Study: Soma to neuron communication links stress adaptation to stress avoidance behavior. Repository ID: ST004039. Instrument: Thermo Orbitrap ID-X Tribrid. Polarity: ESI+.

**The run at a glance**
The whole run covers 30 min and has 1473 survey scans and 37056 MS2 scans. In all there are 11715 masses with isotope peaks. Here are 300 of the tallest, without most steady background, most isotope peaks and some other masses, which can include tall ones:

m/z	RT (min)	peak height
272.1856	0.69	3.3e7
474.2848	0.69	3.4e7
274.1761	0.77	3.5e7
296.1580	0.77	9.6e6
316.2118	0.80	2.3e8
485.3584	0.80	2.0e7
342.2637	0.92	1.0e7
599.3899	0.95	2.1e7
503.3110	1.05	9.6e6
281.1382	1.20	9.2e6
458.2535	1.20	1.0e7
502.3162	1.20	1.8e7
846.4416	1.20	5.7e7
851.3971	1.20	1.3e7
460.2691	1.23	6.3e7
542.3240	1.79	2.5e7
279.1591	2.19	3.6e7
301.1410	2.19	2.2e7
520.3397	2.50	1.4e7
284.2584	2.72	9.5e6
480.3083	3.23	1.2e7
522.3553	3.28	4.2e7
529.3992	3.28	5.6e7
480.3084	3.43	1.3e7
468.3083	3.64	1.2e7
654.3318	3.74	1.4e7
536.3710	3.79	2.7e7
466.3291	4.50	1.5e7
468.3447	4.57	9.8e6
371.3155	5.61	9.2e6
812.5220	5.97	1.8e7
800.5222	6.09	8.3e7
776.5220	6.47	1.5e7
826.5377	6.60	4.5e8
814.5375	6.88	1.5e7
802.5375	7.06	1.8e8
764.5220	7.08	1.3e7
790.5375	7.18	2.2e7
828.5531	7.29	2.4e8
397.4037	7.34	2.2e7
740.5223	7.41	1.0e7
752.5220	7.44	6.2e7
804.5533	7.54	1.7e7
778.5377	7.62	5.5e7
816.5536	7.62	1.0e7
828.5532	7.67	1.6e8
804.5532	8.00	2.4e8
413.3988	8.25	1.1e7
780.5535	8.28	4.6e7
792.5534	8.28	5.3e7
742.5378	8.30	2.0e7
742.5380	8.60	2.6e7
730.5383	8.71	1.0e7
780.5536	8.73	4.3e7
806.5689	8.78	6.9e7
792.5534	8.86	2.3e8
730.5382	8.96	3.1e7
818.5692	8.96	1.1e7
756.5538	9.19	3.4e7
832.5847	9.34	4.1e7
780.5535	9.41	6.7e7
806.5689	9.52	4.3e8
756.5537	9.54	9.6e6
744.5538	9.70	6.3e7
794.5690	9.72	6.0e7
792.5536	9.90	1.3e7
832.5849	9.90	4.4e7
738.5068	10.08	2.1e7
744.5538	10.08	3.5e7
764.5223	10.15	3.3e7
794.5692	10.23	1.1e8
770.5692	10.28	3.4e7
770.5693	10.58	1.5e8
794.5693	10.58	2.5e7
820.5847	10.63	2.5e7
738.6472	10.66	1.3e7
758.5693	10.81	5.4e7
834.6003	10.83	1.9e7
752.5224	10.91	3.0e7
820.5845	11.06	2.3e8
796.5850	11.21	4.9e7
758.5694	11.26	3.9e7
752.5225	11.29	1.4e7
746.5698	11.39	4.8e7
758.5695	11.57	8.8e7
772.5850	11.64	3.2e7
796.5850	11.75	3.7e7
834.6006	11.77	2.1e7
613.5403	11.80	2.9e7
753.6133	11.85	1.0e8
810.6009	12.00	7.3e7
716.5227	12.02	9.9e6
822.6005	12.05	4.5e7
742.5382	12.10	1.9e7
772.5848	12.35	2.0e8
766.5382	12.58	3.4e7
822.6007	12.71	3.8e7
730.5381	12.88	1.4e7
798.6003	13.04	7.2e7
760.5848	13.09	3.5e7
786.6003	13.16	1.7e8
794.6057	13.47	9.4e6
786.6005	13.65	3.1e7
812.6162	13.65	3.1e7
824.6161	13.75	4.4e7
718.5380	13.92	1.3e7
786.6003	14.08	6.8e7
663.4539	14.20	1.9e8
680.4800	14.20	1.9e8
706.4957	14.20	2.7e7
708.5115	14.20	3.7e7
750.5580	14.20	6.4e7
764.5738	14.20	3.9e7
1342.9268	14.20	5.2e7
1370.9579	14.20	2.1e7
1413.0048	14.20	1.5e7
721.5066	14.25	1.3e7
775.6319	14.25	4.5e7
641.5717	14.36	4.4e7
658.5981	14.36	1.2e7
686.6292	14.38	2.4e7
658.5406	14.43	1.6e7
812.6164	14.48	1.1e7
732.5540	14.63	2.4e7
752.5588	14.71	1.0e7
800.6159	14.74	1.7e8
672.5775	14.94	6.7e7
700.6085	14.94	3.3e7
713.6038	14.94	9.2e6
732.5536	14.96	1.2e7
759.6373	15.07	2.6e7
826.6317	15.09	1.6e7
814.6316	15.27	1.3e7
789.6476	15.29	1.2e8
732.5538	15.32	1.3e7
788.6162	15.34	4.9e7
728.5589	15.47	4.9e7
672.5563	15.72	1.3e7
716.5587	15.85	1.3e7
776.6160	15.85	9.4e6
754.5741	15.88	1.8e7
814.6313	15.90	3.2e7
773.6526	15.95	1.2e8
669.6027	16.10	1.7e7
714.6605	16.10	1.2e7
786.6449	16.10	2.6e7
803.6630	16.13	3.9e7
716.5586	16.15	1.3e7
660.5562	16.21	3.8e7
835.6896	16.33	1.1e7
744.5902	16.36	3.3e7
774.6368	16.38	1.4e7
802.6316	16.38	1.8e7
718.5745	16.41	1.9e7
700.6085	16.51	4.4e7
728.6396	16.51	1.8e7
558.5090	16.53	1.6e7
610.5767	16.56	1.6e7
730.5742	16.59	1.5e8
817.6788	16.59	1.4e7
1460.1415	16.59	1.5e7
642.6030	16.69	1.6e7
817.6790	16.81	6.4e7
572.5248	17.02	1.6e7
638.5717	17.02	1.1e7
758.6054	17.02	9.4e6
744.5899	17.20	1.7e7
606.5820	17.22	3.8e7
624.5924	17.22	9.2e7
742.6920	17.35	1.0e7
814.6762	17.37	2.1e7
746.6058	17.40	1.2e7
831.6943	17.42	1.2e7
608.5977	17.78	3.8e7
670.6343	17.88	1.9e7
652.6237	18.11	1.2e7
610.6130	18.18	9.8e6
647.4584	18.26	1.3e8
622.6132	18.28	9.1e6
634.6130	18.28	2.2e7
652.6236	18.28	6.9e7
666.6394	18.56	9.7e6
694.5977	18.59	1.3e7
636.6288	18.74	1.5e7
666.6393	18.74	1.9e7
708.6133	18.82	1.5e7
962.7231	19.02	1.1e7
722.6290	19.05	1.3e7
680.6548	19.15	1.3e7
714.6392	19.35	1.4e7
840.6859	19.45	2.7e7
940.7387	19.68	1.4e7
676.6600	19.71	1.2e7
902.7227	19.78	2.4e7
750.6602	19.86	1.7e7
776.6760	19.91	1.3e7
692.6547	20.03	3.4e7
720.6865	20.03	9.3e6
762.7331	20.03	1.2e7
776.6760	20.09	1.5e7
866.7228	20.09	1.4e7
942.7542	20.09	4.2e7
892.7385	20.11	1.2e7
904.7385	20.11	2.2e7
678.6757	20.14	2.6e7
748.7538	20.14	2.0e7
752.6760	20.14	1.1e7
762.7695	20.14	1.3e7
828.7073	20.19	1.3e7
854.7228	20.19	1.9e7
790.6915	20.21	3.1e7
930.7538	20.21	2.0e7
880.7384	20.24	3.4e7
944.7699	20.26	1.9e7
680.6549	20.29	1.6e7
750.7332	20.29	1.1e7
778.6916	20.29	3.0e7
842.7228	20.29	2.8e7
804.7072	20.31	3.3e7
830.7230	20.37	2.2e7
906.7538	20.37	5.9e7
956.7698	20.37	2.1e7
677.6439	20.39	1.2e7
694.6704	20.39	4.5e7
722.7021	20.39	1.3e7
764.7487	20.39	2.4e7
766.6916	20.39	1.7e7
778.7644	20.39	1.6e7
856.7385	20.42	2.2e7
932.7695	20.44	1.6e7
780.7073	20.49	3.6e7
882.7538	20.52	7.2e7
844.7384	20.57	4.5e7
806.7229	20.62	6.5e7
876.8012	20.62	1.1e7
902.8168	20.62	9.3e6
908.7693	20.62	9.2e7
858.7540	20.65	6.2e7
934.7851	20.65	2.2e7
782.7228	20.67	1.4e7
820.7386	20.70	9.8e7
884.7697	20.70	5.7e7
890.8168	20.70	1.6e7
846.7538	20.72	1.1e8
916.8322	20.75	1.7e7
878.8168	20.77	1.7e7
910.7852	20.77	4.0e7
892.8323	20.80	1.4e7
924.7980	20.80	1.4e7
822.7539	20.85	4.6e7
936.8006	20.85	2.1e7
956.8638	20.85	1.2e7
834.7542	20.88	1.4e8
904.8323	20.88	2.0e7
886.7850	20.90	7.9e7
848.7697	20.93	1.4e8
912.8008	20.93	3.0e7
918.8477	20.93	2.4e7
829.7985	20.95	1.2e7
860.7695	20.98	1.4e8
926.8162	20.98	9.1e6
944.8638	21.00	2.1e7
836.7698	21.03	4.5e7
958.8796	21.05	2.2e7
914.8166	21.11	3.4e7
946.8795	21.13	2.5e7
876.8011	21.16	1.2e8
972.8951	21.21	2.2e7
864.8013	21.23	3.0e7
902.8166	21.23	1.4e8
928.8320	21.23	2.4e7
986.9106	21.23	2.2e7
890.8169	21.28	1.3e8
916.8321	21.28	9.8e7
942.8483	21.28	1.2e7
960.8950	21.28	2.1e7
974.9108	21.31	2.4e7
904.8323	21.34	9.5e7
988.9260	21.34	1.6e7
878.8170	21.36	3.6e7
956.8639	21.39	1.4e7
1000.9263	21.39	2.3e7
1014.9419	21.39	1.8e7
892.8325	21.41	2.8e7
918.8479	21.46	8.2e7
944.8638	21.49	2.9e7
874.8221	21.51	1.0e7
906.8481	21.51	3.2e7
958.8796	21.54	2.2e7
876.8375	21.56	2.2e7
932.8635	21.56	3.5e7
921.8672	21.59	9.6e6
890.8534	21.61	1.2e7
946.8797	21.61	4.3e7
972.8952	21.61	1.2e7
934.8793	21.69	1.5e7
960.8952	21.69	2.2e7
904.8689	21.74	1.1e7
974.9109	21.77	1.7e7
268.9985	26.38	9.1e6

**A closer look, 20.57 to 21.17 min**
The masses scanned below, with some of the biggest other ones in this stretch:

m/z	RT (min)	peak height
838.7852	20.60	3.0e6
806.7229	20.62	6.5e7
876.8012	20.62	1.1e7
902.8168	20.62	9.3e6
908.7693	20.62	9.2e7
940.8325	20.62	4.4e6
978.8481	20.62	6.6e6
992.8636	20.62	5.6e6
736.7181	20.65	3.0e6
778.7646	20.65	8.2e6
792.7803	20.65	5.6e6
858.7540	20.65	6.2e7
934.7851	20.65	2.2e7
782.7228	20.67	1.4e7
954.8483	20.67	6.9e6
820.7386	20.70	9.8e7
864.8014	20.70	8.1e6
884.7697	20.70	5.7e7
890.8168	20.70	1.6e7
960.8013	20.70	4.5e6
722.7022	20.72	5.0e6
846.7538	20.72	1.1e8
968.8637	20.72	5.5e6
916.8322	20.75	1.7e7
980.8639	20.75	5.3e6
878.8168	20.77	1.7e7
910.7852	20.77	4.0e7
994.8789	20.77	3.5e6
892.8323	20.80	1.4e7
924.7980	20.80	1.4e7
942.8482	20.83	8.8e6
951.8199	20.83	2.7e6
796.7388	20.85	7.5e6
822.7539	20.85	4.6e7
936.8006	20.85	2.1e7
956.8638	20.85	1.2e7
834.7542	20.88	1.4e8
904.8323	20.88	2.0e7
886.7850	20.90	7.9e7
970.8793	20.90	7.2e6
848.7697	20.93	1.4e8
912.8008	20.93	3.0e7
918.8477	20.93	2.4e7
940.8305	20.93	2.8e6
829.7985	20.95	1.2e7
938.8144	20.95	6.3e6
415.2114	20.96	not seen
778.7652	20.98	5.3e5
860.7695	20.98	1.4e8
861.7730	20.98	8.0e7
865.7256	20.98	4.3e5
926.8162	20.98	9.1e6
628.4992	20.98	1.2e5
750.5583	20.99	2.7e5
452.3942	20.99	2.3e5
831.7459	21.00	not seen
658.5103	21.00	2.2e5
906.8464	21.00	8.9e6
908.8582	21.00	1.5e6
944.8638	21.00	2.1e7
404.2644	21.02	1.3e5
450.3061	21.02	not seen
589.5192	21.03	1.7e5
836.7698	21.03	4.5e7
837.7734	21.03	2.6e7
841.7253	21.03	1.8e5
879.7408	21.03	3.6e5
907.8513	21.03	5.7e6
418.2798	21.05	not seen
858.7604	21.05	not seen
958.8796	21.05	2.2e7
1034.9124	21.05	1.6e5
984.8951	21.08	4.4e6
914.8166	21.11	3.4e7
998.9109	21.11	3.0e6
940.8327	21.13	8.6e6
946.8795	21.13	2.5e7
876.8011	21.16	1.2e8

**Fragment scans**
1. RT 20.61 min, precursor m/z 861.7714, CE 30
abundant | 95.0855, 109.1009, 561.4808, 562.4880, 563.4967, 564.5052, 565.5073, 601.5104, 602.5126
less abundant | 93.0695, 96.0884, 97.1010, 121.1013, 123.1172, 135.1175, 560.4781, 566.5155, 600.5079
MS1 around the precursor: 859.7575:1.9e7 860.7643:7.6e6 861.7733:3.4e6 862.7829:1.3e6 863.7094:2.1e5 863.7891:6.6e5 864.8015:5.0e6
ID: Ion formula probably C54H102NO6+. What was isolated is the M+1 isotope of that ion.

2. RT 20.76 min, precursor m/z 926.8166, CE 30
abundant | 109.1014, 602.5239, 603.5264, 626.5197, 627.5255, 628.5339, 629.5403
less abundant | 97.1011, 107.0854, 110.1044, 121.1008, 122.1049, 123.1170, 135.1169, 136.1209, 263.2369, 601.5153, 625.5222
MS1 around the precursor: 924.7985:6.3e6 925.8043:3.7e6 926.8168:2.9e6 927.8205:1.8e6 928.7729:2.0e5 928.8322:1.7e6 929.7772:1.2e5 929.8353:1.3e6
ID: The ion is C59H108NO6+.

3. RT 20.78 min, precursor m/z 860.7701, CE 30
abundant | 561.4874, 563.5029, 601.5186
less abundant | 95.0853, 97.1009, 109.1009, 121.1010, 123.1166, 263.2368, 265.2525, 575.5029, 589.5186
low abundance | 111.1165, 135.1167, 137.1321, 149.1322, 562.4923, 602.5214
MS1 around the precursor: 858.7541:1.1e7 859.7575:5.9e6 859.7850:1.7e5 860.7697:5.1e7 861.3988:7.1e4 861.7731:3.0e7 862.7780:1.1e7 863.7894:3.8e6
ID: Level 3: TG 51:3 | C54H98O6 | [M+NH4]+. Sum composition; the individual chains are not resolved.
Fragment ions:
95.0853 C7H11+
97.1009 C7H13+
109.1009 C8H13+
111.1165 C8H15+
121.1010 C9H13+
123.1166 C9H15+
135.1167 C10H15+
137.1321 C10H17+
149.1322 C11H17+
263.2368 C18H31O+
265.2525 C18H33O+
561.4874 C36H65O4+
563.5029 C36H67O4+
575.5029 C37H67O4+
589.5186 C38H69O4+
601.5186 C39H69O4+

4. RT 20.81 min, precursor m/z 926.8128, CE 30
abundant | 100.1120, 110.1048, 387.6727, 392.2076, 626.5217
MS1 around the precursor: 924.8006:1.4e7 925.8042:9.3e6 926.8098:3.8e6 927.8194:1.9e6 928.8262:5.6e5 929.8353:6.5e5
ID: Ion formula probably C57H109NNaO6+. Another ion of the same compound would help confirm this.

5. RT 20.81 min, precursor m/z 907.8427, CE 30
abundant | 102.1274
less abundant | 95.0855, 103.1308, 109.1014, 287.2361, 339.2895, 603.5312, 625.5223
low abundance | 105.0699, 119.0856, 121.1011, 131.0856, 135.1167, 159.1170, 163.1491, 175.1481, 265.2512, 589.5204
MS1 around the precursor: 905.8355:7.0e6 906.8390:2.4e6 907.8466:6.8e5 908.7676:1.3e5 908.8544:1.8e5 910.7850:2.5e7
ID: The ion is C56H111N2O6+. Another ion of the same compound would help confirm this.
Fragment ions:
95.0855 C7H11+
102.1274 C6H16N+
105.0699 C8H9+
109.1014 C8H13+
119.0856 C9H11+
121.1011 C9H13+
131.0856 C10H11+
135.1167 C10H15+
159.1170 C12H15+
175.1481 C13H19+
287.2361 C20H31O+
339.2895 C21H39O3+
603.5312 C34H71N2O6+

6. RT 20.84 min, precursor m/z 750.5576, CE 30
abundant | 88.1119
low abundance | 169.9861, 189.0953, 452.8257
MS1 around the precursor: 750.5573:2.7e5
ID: Ion formula probably C36H80NO14+. Another ion of the same compound would help confirm this.
Fragment ions:
88.1119 C5H14N+

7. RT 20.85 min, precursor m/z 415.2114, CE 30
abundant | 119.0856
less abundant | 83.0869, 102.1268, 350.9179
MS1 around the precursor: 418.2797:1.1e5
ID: Ion formula probably C24H31O6+.
Fragment ions:
119.0856 C9H11+
Ranked candidates:
0.26 Schizandrin, COc1cc2c(c(OC)c1OC)-c1c(cc(OC)c(OC)c1OC)CC(C)(O)C(C)C2 as [M+H-H2O]+
0.04 Dimethyldibenzylidene sorbitol, Cc1ccc(C2OC3COC(c4ccc(C)c(C)c4)OC3C(C(O)CO)O2)cc1C as [M+H]+
0.70 other

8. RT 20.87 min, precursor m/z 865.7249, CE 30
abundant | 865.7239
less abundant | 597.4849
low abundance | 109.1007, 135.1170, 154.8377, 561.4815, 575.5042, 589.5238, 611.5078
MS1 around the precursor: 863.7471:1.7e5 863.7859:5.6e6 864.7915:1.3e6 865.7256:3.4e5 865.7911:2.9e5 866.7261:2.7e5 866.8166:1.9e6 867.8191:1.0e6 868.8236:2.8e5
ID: Comes out with scan 3, and the two masses fit one molecule, C54H98O6, as [M+NH4]+ there and [M+Na]+ here. That would make the ion C54H98NaO6+.

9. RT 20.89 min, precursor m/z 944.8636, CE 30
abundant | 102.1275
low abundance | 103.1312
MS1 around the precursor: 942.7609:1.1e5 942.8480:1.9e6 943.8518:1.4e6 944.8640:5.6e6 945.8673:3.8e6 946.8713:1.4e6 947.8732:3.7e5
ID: Ion formula probably C60H114NO6+.

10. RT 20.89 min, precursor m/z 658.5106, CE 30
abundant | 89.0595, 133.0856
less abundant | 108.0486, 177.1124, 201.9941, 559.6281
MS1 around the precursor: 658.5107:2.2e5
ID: C33H72NO11+; most likely C33H68O11 as [M+NH4]+. No structure assigned. Likely class: Organooxygen compounds.
Fragment ions:
89.0595 C4H9O2+
133.0856 C6H13O3+
177.1124 C8H17O4+
Ranked candidates for C33H68O11 [M+NH4]+:
0.23 C13-Alcohol-10-ethoxylate, CCCCCCCCCCCCCOCCOCCOCCOCCOCCOCCOCCOCCOCCOCCO
0.20 CCCCCCCCCCCC(C)OCCOCCOCCOCCOCCOCCOCCOCCOCCOCCO
0.05 CC(C)CCCCCCCCCCOCCOCCOCCOCCOCCOCCOCCOCCOCCOCCO
0.52 other

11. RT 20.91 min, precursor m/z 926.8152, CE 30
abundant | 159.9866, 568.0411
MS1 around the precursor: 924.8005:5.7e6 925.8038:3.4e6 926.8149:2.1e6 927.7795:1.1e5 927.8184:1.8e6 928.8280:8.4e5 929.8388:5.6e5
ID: Ion formula probably C59H108NO6+. This scan alone may not settle the call. Much of the strong signal is not assigned to this ion.

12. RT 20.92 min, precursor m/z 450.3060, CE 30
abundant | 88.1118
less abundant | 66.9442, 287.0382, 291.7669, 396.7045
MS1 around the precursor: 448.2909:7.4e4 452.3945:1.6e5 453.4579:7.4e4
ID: Ion formula probably C22H44NO8+. Another ion of the same compound would help confirm this. Much of the strong signal is not assigned to this ion.

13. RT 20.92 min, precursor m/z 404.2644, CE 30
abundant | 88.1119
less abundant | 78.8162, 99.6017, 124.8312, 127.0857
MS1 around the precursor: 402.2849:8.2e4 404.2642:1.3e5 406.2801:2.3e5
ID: Ion formula probably C20H38NO7+. This scan alone may not settle the call. Much of the strong signal is not assigned to this ion.

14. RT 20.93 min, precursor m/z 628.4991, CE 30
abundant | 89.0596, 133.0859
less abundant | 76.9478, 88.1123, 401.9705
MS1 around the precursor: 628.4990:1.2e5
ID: Ion formula probably C32H70NO10+.
Fragment ions:
89.0596 C4H9O2+
133.0859 C6H13O3+

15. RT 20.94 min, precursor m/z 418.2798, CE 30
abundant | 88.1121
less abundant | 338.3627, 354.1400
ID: Ion formula probably C21H40NO7+. This scan alone may not settle the call.
Fragment ions:
88.1121 C5H14N+

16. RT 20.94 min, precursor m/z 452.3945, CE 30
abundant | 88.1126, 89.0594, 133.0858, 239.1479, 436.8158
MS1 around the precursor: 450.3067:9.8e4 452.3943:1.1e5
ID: Ion formula probably C24H54NO6+.
Fragment ions:
239.1479 C10H23O6+

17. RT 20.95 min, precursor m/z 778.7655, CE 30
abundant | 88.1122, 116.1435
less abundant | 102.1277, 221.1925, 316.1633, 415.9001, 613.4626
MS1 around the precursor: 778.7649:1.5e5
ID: Ion formula probably C50H100NO4+. This scan alone may not settle the call.

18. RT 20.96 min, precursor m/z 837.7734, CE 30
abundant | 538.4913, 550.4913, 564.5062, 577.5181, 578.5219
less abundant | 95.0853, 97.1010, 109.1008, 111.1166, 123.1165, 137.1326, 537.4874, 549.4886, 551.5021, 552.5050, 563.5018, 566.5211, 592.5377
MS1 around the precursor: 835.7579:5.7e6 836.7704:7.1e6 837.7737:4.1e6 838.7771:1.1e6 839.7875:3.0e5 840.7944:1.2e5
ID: The ion is C52H102NO6+. What was isolated is the M+1 isotope of that ion.

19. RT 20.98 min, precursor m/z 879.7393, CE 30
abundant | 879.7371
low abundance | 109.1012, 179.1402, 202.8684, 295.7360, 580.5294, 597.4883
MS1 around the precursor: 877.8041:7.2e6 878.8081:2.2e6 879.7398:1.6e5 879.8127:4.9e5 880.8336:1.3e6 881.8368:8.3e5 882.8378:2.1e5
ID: Ion formula probably C55H100NaO6+. This scan alone may not settle the call. The spectrum may be mixed.

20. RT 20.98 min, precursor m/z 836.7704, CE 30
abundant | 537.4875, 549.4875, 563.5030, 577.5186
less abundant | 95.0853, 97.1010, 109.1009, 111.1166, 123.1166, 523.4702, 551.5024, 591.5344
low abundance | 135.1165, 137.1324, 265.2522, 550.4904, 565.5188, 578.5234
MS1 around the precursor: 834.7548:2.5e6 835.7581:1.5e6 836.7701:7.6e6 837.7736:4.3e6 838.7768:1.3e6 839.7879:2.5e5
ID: triacylglycerol; TG 49:1; C52H98O6; [M+NH4]+.
Fragment ions:
95.0853 C7H11+
97.1010 C7H13+
109.1009 C8H13+
111.1166 C8H15+
123.1166 C9H15+
135.1165 C10H15+
137.1324 C10H17+
265.2522 C18H33O+
523.4702 C33H63O4+
537.4875 C34H65O4+
549.4875 C35H65O4+
551.5024 C35H67O4+
563.5030 C36H67O4+
565.5188 C36H69O4+
577.5186 C37H69O4+
591.5344 C38H71O4+

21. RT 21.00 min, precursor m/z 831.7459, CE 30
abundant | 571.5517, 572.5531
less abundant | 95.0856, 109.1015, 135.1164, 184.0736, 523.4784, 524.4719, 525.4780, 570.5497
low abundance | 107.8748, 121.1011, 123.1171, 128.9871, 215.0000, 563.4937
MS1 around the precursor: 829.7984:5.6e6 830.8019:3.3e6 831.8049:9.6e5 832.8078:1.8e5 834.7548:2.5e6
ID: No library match. No confident formula. Low-mass fragments fit 135.1164 C10H15+, 123.1171 C9H15+, 121.1011 C9H13+, 95.0856 C7H11+.

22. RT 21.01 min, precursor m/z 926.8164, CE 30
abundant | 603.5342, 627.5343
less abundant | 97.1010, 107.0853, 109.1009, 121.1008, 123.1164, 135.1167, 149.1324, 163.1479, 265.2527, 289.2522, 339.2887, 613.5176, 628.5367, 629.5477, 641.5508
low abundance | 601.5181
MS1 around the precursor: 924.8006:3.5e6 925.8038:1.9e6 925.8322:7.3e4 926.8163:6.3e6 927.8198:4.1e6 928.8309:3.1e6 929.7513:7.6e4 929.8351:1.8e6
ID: triacylglycerol; TG 56:5; C59H104O6; [M+NH4]+. Sum composition; the individual chains are not resolved.
Fragment ions:
97.1010 C7H13+
107.0853 C8H11+
109.1009 C8H13+
121.1008 C9H13+
123.1164 C9H15+
135.1167 C10H15+
149.1324 C11H17+
163.1479 C12H19+
265.2527 C18H33O+
289.2522 C20H33O+
339.2887 C21H39O3+
601.5181 C39H69O4+
603.5342 C39H71O4+
613.5176 C40H69O4+
627.5343 C41H71O4+
629.5477 C41H73O4+
641.5508 C42H73O4+

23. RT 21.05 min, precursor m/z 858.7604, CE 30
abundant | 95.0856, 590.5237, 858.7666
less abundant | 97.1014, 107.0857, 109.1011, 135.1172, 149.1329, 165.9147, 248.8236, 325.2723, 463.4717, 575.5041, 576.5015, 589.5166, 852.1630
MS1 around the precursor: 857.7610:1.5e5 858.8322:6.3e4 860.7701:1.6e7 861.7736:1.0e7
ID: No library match. No confident formula. Low-mass fragments fit 109.1011 C8H13+, 107.0857 C8H11+, 97.1014 C7H13+, 95.0856 C7H11+.

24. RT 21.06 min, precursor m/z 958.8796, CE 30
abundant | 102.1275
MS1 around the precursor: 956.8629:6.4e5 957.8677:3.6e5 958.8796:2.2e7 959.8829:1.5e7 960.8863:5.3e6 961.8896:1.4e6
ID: The ion is C61H116NO6+. This scan alone may not settle the call.

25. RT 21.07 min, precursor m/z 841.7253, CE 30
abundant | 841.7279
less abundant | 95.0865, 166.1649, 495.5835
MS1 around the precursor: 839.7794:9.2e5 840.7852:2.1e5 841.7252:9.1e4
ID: Comes out with scan 20, and the two masses fit one molecule, C52H98O6, as [M+NH4]+ there and [M+Na]+ here. That would make the ion C52H98NaO6+.

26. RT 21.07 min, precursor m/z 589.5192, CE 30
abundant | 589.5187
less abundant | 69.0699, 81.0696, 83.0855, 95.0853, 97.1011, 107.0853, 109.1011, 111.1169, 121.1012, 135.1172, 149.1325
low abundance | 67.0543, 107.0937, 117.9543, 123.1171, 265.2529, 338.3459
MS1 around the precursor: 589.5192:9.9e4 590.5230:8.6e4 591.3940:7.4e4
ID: This mass peaks at the same time as that of scan 3, whose fragments include this mass, so it may be a piece broken off in the ion source. From this scan alone: The ion is C38H69O4+. Likely class: Glycerolipids.
Fragment ions:
67.0543 C5H7+
69.0699 C5H9+
81.0696 C6H9+
83.0855 C6H11+
95.0853 C7H11+
97.1011 C7H13+
107.0853 C8H11+
109.1011 C8H13+
111.1169 C8H15+
121.1012 C9H13+
123.1171 C9H15+
135.1172 C10H15+
149.1325 C11H17+
265.2529 C18H33O+
589.5187 precursor

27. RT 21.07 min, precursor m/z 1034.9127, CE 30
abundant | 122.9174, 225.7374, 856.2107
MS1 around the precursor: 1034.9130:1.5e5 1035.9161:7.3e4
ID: Ion formula probably C67H120NO6+. This scan alone may not settle the call. Much of the strong signal is not assigned to this ion.

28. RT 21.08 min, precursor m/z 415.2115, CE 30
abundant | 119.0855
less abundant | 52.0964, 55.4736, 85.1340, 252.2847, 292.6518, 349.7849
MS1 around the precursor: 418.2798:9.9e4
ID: Ion formula probably C24H31O6+. Much of the strong signal is not assigned to this ion.

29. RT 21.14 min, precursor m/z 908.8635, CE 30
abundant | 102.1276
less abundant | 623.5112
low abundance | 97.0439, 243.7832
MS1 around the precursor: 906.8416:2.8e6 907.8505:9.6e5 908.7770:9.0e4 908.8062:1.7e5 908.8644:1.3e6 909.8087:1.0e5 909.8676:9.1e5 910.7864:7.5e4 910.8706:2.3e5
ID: The ion is C57H114NO6+.

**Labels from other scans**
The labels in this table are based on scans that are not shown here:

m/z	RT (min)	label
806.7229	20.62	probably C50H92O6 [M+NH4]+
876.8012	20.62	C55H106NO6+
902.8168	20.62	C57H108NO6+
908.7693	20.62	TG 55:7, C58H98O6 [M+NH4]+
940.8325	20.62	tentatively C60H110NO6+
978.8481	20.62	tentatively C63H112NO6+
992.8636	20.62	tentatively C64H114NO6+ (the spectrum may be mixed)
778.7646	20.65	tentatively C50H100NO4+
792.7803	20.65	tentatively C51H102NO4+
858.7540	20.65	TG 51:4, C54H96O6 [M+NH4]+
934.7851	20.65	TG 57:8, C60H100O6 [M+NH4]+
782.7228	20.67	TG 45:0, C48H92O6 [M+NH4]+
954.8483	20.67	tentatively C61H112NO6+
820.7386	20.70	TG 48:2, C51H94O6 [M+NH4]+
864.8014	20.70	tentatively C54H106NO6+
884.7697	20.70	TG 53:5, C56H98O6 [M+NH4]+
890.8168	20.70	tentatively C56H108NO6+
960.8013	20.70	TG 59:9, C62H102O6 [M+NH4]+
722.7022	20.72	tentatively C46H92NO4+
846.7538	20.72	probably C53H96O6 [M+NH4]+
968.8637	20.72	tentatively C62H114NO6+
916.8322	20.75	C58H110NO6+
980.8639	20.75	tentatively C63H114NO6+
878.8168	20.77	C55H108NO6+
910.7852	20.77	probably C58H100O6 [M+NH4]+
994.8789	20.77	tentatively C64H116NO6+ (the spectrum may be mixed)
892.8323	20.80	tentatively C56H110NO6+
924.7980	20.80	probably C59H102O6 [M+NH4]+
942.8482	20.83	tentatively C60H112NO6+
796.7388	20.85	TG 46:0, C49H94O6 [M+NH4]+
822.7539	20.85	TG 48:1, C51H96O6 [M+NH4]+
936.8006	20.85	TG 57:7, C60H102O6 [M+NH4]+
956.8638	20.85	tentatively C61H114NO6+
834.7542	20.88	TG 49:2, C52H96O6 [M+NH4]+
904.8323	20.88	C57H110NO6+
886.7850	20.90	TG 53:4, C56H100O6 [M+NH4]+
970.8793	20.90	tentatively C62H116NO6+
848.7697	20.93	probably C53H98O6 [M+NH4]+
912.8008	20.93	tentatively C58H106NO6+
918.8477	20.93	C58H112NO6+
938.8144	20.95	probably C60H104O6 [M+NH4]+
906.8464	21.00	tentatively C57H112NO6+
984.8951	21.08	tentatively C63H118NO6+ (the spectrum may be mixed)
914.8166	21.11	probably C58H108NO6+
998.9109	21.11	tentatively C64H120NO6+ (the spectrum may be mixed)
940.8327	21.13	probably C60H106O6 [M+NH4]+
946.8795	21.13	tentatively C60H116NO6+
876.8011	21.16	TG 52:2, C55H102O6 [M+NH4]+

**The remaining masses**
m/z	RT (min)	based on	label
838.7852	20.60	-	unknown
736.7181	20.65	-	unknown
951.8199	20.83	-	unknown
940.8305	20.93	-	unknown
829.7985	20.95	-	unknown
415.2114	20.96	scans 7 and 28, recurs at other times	tentatively C24H31O6+ (not in the survey scan, so doubtful) (perhaps background, or a peak's tail)
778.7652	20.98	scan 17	tentatively C50H100NO4+
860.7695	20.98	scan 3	TG 51:3, C54H98O6 [M+NH4]+
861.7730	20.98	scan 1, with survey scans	probably an isotope peak of 860.7695
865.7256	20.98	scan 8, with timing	probably [M+Na]+ of the molecule that gives 860.7695 (TG 51:3)
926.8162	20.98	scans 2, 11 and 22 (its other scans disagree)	TG 56:5, C59H104O6 [M+NH4]+
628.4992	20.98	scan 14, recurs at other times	tentatively C32H70NO10+ (perhaps background, or a peak's tail)
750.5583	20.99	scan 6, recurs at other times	tentatively C36H80NO14+ (perhaps background, or a peak's tail)
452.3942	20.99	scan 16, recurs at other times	tentatively C24H54NO6+ (perhaps background, or a peak's tail)
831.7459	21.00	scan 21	unknown
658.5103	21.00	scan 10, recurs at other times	probably C33H68O11 [M+NH4]+ (perhaps background, or a peak's tail)
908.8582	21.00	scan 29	C57H114NO6+
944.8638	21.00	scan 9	tentatively C60H114NO6+
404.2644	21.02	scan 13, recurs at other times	tentatively C20H38NO7+ (the spectrum may be mixed) (perhaps background, or a peak's tail)
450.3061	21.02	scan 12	tentatively C22H44NO8+ (the spectrum may be mixed) (not in the survey scan, so doubtful)
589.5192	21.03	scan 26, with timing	C38H69O4+, probably an in-source fragment of the molecule that gives 860.7695 (TG 51:3)
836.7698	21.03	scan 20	TG 49:1, C52H98O6 [M+NH4]+
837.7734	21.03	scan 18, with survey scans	probably an isotope peak of 836.7698
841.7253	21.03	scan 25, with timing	probably [M+Na]+ of the molecule that gives 836.7698 (TG 49:1)
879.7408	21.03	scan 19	tentatively C55H100NaO6+ (the spectrum may be mixed)
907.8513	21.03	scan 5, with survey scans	probably an isotope peak of 906.8464, and not the ion that its scan alone suggests
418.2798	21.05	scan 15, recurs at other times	tentatively C21H40NO7+ (not in the survey scan, so doubtful) (perhaps background, or a peak's tail)
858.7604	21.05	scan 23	unknown
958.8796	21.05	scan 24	probably C61H116NO6+
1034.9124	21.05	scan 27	tentatively C67H120NO6+ (the spectrum may be mixed)

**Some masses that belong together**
- At 20.98 min, 3 masses probably come from one molecule, TG 51:3 (C54H98O6): 860.7695 [M+NH4]+, 865.7256 [M+Na]+ and 589.5192 fragment.
- At 21.03 min, 2 masses probably come from one molecule, TG 49:1 (C52H98O6): 836.7698 [M+NH4]+ and 841.7253 [M+Na]+.